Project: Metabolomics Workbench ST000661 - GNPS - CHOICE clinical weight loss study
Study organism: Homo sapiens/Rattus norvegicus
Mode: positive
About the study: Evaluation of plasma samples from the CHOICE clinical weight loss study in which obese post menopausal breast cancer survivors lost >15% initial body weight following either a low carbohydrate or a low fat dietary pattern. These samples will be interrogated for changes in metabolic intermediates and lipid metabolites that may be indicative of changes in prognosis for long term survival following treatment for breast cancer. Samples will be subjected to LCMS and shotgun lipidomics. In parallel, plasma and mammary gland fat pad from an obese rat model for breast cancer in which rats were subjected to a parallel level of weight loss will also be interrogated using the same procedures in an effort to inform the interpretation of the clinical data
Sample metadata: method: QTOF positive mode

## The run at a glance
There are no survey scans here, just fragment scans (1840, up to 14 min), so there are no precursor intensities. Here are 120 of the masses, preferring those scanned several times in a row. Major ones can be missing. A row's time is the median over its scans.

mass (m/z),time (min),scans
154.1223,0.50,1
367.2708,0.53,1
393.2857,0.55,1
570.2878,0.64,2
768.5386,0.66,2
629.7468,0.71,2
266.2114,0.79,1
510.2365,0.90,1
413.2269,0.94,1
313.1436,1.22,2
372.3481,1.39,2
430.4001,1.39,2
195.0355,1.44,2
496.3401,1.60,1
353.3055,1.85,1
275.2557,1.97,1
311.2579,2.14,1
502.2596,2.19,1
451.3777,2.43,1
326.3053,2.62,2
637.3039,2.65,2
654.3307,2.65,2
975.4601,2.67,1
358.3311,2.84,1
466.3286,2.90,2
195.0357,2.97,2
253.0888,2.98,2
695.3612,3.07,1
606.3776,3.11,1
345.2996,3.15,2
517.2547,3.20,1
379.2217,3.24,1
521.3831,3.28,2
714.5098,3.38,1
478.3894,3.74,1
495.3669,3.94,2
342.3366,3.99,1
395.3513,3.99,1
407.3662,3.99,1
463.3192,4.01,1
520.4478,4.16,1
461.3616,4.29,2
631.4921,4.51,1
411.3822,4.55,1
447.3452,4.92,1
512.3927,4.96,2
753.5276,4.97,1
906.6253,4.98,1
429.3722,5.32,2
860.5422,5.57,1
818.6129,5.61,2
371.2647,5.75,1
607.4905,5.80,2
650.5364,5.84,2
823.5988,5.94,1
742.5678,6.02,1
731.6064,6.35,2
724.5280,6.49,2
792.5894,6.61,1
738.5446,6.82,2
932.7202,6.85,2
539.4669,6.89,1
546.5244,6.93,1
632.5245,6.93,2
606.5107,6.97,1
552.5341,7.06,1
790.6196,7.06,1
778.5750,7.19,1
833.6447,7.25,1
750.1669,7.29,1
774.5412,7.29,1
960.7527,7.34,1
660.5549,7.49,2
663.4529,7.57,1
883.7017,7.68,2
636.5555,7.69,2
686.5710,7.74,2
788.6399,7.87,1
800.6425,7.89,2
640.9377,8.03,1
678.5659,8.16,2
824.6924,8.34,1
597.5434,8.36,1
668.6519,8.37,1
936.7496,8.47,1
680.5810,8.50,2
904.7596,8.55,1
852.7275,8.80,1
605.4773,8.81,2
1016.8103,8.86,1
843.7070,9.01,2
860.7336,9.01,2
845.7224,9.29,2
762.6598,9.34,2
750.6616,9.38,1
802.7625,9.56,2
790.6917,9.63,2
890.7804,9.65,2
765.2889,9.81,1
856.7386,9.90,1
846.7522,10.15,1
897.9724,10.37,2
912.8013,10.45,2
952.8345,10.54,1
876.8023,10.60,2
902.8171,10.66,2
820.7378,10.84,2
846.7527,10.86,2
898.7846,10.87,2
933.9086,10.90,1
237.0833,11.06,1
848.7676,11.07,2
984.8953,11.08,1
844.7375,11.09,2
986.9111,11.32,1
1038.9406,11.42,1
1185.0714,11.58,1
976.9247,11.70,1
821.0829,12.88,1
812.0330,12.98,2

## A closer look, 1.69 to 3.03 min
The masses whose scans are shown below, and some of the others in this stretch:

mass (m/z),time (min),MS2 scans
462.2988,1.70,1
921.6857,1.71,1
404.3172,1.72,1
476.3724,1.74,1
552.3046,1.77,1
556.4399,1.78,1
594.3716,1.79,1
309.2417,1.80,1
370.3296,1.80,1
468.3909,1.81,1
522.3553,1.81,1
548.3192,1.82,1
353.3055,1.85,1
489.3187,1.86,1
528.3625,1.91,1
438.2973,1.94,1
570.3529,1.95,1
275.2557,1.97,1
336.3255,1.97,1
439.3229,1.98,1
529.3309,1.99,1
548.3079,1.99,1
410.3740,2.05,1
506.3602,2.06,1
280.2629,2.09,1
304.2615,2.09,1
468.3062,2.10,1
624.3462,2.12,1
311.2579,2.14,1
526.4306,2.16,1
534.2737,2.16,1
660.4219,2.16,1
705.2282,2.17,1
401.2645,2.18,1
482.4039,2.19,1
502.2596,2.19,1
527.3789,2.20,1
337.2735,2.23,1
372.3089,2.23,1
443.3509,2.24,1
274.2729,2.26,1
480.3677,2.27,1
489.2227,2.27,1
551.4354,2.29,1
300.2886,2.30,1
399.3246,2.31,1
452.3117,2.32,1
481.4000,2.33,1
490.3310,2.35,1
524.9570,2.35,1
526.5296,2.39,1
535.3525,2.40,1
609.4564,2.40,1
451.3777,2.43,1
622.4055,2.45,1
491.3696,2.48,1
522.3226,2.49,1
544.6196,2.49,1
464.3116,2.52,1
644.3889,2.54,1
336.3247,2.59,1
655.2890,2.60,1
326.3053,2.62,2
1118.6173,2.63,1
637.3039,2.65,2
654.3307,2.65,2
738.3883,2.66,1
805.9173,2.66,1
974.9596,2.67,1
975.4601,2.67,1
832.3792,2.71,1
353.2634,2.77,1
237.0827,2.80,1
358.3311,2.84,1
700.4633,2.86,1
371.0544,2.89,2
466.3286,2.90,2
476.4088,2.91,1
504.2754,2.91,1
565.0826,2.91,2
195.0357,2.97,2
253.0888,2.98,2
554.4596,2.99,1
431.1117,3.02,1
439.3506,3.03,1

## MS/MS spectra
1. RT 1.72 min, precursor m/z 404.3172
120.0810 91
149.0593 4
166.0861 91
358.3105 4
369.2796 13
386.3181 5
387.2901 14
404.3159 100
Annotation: Composition C25H42NO3+; not identified further. Class: Carboxylic acids and derivatives.
Annotated peaks:
120.0810 C8H10N+
149.0593 C9H9O2+
166.0861 C9H12NO2+
358.3105 C24H40NO+
369.2796 C25H37O2+
387.2901 C25H39O3+
404.3159 precursor

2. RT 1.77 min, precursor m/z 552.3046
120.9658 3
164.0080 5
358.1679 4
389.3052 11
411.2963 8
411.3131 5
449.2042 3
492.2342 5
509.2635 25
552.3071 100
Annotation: Probably LPE 22:4, C27H48NO7P, as [M+Na]+.
Annotated peaks:
164.0080 C2H8NNaO4P+
509.2635 C25H43NaO7P+
552.3071 precursor

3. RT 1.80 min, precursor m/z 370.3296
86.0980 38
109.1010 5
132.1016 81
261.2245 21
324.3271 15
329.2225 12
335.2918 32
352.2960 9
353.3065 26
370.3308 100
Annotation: Ion C22H44NO3+, likely [M+H]+ of C22H43NO3; structure open. Class: Carboxylic acids and derivatives.
Annotated peaks:
109.1010 C8H13+
132.1016 C6H14NO2+
324.3271 C21H42NO+
353.3065 C22H41O3+
370.3308 precursor
Structure candidates for C22H43NO3 [M+H]+, most likely first:
Leu-C16:0, CCCCCCCCCCCCCCCC(=O)NC(CC(C)C)C(=O)O: 0.25
N-Palmitoyl isoleucine, CCCCCCCCCCCCCCCC(=O)NC(C(=O)O)C(C)CC: 0.06
other: 0.69

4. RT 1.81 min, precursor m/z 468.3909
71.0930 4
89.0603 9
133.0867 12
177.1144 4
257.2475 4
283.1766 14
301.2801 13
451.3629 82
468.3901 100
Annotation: [M+NH4]+ of C24H50O7; a weak lead is Hexaethylene glycol monododecyl ether, CCCCCCCCCCCCOCCOCCOCCOCCOCCOCCO or something close to it. Class: Organooxygen compounds.
Annotated peaks:
257.2475 C16H33O2+
283.1766 C12H27O7+
451.3629 C24H51O7+
468.3901 precursor

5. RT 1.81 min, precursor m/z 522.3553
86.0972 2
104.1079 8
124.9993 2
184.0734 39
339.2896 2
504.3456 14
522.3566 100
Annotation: Lipid: LPC 18:1 (C26H52NO7P, [M+H]+). Double-bond position and branching are not determined.
Annotated peaks:
86.0972 C5H12N+
104.1079 C5H14NO+
124.9993 C2H6O4P+
184.0734 C5H15NO4P+
339.2896 C21H39O3+
504.3456 C26H51NO6P+
522.3566 precursor

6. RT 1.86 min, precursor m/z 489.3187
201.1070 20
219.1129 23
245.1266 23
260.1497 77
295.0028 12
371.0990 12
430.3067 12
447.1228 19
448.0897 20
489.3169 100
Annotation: Appears at about the same time as scan 4, and the two masses fit one molecule, C24H50O7, as [M+NH4]+ there and [M+K]+ here. That would make the ion C24H50KO7+.

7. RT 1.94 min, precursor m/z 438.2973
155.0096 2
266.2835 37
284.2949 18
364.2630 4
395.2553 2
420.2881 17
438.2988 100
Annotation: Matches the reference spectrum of LPE O-16:1: C21H44NO6P, ion [M+H]+.
Annotated peaks:
155.0096 C3H8O5P+
266.2835 C18H36N+
284.2949 C18H38NO+
364.2630 C18H39NO4P+
420.2881 C21H43NO5P+
438.2988 precursor

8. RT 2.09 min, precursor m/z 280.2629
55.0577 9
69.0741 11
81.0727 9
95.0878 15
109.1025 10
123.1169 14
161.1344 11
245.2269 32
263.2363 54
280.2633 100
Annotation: Composition C18H34NO+; not identified further.
Annotated peaks:
123.1169 C9H15+
245.2269 C18H29+
263.2363 C18H31O+
280.2633 precursor

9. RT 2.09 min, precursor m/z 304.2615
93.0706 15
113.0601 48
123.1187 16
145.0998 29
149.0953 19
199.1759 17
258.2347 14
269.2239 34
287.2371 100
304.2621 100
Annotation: Neutral losses: H2O + NH3 to 269.2239. Low-mass fragments fit 93.0706 C7H9+.

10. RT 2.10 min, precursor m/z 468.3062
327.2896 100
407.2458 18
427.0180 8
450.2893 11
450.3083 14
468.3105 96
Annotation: LPE 17:0, C22H46NO7P, [M+H]+; lysophosphatidylethanolamine by its class-specific fragments. Branching and the place of the chain on the backbone are not determined.
Annotated peaks:
327.2896 C20H39O3+
468.3105 precursor

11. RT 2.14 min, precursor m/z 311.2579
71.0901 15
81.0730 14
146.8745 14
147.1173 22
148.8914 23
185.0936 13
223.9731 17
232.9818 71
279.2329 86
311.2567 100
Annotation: Ion C19H35O3+, likely [M+H]+ of C19H34O3; structure open.

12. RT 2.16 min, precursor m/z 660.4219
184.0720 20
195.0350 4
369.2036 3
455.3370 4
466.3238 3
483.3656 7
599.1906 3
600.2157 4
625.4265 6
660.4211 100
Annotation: Best ion formula, uncertain: C34H63NO9P+.

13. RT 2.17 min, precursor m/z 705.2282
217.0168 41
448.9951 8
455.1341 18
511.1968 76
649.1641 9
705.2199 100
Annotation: Neutral losses: C4H8 to 649.1641. Tentative formulas, best first: C27H47O17P2+, score 0.40; C32H43NaO14P+, score 0.32.

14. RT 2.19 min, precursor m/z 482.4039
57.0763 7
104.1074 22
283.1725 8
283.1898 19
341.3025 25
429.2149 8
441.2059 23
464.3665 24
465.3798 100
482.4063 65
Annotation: Composition C25H56NO7+; not identified further. A better scan would help confirm this.
Annotated peaks:
465.3798 C25H53O7+
482.4063 precursor

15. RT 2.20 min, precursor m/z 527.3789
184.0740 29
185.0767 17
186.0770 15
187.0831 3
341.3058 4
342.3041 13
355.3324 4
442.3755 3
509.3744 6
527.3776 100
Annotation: No annotation.

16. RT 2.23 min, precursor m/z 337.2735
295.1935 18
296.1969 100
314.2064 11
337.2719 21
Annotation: Best ion formula, uncertain: C21H37O3+. Another ion of the same compound would help confirm this. Much of the strong signal is not assigned to this ion.

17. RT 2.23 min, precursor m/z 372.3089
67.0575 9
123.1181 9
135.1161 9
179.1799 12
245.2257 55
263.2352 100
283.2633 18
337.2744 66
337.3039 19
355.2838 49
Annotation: Composition C21H42NO4+; not identified further. Class: Fatty Acyls.
Annotated peaks:
135.1161 C10H15+
179.1799 C13H23+
245.2257 C18H29+
283.2633 C18H35O2+
337.2744 C21H37O3+
355.2838 C21H39O4+

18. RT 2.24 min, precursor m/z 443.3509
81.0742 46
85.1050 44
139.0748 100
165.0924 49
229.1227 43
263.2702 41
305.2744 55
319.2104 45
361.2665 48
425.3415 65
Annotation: Composition C29H47O3+; not identified further.

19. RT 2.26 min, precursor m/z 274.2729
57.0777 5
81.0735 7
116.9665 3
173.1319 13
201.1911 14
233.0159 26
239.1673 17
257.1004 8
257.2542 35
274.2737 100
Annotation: Best ion formula, uncertain: C16H36NO2+. A better scan would help confirm this.

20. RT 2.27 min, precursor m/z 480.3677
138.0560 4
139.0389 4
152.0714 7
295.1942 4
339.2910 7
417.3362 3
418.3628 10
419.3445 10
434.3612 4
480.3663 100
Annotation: Neutral losses: CH2O2 to 434.3612. Low-mass fragments fit 152.0714 C8H10NO2+, 138.0560 C7H8NO2+.

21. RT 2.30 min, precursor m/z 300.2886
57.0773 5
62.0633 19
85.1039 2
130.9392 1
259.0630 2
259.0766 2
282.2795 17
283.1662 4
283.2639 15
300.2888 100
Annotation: Ion C18H38NO2+, likely [M+H]+ of C18H37NO2; structure open.

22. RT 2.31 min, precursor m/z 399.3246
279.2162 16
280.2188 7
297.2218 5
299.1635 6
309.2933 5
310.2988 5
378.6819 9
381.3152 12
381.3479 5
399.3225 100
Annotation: Neutral losses: H2O to 381.3152.

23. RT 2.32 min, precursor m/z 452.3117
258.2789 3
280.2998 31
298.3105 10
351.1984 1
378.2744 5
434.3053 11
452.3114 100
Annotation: Tentatively the lipid LPE O-17:1 (C22H46NO6P, [M+H]+).
Annotated peaks:
258.2789 C16H36NO+
280.2998 C19H38N+
298.3105 C19H40NO+
434.3053 C22H45NO5P+
452.3114 precursor

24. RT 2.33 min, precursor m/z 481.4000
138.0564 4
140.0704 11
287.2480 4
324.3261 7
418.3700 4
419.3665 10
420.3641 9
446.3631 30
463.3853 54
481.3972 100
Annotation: Neutral losses: H2O + NH3 to 446.3631.

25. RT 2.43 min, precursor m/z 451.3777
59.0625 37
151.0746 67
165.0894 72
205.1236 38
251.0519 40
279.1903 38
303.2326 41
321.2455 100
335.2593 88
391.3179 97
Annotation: Best ion formula, uncertain: C28H51O4+. A better scan would help confirm this.

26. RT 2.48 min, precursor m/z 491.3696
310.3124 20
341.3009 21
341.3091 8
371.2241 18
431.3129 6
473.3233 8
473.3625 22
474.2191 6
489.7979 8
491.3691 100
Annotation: Unassigned.

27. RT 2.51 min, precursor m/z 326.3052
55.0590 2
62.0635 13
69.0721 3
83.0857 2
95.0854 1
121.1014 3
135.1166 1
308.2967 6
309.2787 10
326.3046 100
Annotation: Composition C20H40NO2+; not identified further. Class: Organonitrogen compounds.
Annotated peaks:
83.0857 C6H11+
95.0854 C7H11+
121.1014 C9H13+
135.1166 C10H15+
308.2967 C20H38NO+
309.2787 C20H37O2+
326.3046 precursor

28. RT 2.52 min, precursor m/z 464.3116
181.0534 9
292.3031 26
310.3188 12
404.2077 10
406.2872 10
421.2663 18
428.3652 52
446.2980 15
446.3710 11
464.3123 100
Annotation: Best ion formula, uncertain: C23H47NO6P+. A better scan would help confirm this.

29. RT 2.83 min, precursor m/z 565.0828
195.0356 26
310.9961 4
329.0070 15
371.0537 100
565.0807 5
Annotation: Tentative formulas, best first: C16H27N2O16P2+, score 0.28.

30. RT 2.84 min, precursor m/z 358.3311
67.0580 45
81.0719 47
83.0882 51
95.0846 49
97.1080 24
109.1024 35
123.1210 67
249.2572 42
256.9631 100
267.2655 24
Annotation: Best ion formula, uncertain: C21H44NO3+. Much of the strong signal is not assigned to this ion.

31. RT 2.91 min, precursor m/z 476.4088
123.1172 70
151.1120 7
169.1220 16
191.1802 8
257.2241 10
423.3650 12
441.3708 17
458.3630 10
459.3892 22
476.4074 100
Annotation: Composition C30H54NO3+; not identified further.
Annotated peaks:
123.1172 C9H15+
151.1120 C10H15O+
169.1220 C10H17O2+
191.1802 C14H23+
423.3650 C30H47O+
441.3708 C30H49O2+
476.4074 precursor

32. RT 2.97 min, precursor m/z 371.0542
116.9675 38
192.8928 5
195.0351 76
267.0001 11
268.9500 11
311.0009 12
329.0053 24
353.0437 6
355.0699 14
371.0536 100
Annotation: Reads as metal adduct ion.

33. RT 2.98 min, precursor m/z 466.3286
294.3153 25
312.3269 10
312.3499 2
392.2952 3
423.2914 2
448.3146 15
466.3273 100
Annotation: Composition C23H49NO6P+; not identified further. A better scan would help confirm this.
Annotated peaks:
294.3153 C20H40N+
312.3269 C20H42NO+
466.3273 precursor

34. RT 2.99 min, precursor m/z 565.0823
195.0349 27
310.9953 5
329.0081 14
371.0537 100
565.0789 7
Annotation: Tentative formulas, best first: C27H22N2O8PS+, score 0.13.

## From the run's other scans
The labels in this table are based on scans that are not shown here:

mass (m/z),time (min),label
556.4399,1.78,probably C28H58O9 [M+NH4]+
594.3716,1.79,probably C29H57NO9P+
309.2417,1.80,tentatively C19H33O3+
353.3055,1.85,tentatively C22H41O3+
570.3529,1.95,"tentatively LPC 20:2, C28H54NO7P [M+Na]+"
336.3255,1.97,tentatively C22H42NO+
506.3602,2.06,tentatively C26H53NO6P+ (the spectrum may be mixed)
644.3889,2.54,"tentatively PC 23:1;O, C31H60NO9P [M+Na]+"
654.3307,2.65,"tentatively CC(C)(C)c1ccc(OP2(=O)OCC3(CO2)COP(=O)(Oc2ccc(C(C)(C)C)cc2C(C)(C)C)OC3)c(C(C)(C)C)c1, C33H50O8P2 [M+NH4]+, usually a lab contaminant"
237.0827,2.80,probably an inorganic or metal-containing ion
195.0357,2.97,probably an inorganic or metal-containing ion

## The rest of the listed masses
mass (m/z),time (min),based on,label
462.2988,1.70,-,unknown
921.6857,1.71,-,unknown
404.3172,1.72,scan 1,C25H42NO3+
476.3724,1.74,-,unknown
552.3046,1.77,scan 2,"likely LPE 22:4, C27H48NO7P [M+Na]+"
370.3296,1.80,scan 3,probably C22H43NO3 [M+H]+
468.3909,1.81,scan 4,"tentatively Hexaethylene glycol monododecyl ether or an isomer, C24H50O7 [M+NH4]+, usually a lab contaminant"
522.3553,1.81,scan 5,"LPC 18:1, C26H52NO7P [M+H]+"
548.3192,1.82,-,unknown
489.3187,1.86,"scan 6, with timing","probably [M+K]+ of the molecule that gives 468.3909 (tentatively Hexaethylene glycol monododecyl ether or an isomer), usually a lab contaminant"
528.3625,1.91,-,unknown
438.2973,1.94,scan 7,"putatively LPE O-16:1, C21H44NO6P [M+H]+"
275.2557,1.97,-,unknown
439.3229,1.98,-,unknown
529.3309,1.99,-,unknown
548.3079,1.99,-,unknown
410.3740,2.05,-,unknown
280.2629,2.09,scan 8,C18H34NO+
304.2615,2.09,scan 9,unknown
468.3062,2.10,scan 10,"LPE 17:0, C22H46NO7P [M+H]+"
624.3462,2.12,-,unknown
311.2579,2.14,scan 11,probably C19H34O3 [M+H]+
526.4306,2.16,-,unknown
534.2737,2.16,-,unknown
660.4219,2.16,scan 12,tentatively C34H63NO9P+
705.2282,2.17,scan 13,unknown
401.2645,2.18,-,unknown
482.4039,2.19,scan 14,probably C25H56NO7+
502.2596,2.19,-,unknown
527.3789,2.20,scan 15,unknown
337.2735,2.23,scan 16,tentatively C21H37O3+ (the spectrum may be mixed)
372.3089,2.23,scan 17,C21H42NO4+
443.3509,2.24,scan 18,probably C29H47O3+
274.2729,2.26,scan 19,tentatively C16H36NO2+
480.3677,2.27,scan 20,unknown
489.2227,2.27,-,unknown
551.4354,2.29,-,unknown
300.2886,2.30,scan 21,probably C18H37NO2 [M+H]+
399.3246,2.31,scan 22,unknown
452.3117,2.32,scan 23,"tentatively LPE O-17:1, C22H46NO6P [M+H]+"
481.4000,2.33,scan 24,unknown
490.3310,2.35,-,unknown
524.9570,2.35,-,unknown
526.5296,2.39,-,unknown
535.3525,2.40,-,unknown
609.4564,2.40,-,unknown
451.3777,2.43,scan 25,tentatively C28H51O4+
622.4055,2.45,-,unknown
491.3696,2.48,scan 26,unknown
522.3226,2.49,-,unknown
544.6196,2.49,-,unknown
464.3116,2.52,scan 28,tentatively C23H47NO6P+
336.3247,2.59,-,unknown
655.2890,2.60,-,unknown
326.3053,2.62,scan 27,C20H40NO2+
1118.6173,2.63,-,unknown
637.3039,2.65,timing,"probably [M+H]+ of the molecule that gives 654.3307 (C33H50O8P2), usually a lab contaminant"
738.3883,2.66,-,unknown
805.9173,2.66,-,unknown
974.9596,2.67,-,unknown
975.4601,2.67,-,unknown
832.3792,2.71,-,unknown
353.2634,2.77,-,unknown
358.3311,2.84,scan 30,tentatively C21H44NO3+ (the spectrum may be mixed)
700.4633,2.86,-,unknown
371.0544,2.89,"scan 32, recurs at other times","probably a metal adduct ion (perhaps background, or a peak's tail)"
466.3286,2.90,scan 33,probably C23H49NO6P+
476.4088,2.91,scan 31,C30H54NO3+
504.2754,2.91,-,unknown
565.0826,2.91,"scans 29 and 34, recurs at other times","unknown (perhaps background, or a peak's tail)"
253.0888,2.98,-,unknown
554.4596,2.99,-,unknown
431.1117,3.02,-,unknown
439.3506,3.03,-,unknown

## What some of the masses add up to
- At 1.81 min, 2 masses probably come from one molecule, tentatively Hexaethylene glycol monododecyl ether or an isomer (C24H50O7), usually a lab contaminant: 468.3909 [M+NH4]+ and 489.3187 [M+K]+.
- At 2.65 min, 2 masses probably come from one molecule, tentatively CC(C)(C)c1ccc(OP2(=O)OCC3(CO2)COP(=O)(Oc2ccc(C(C)(C)C)cc2C(C)(C)C)OC3)c(C(C)(C)C)c1 (C33H50O8P2), usually a lab contaminant: 654.3307 [M+NH4]+ and 637.3039 [M+H]+.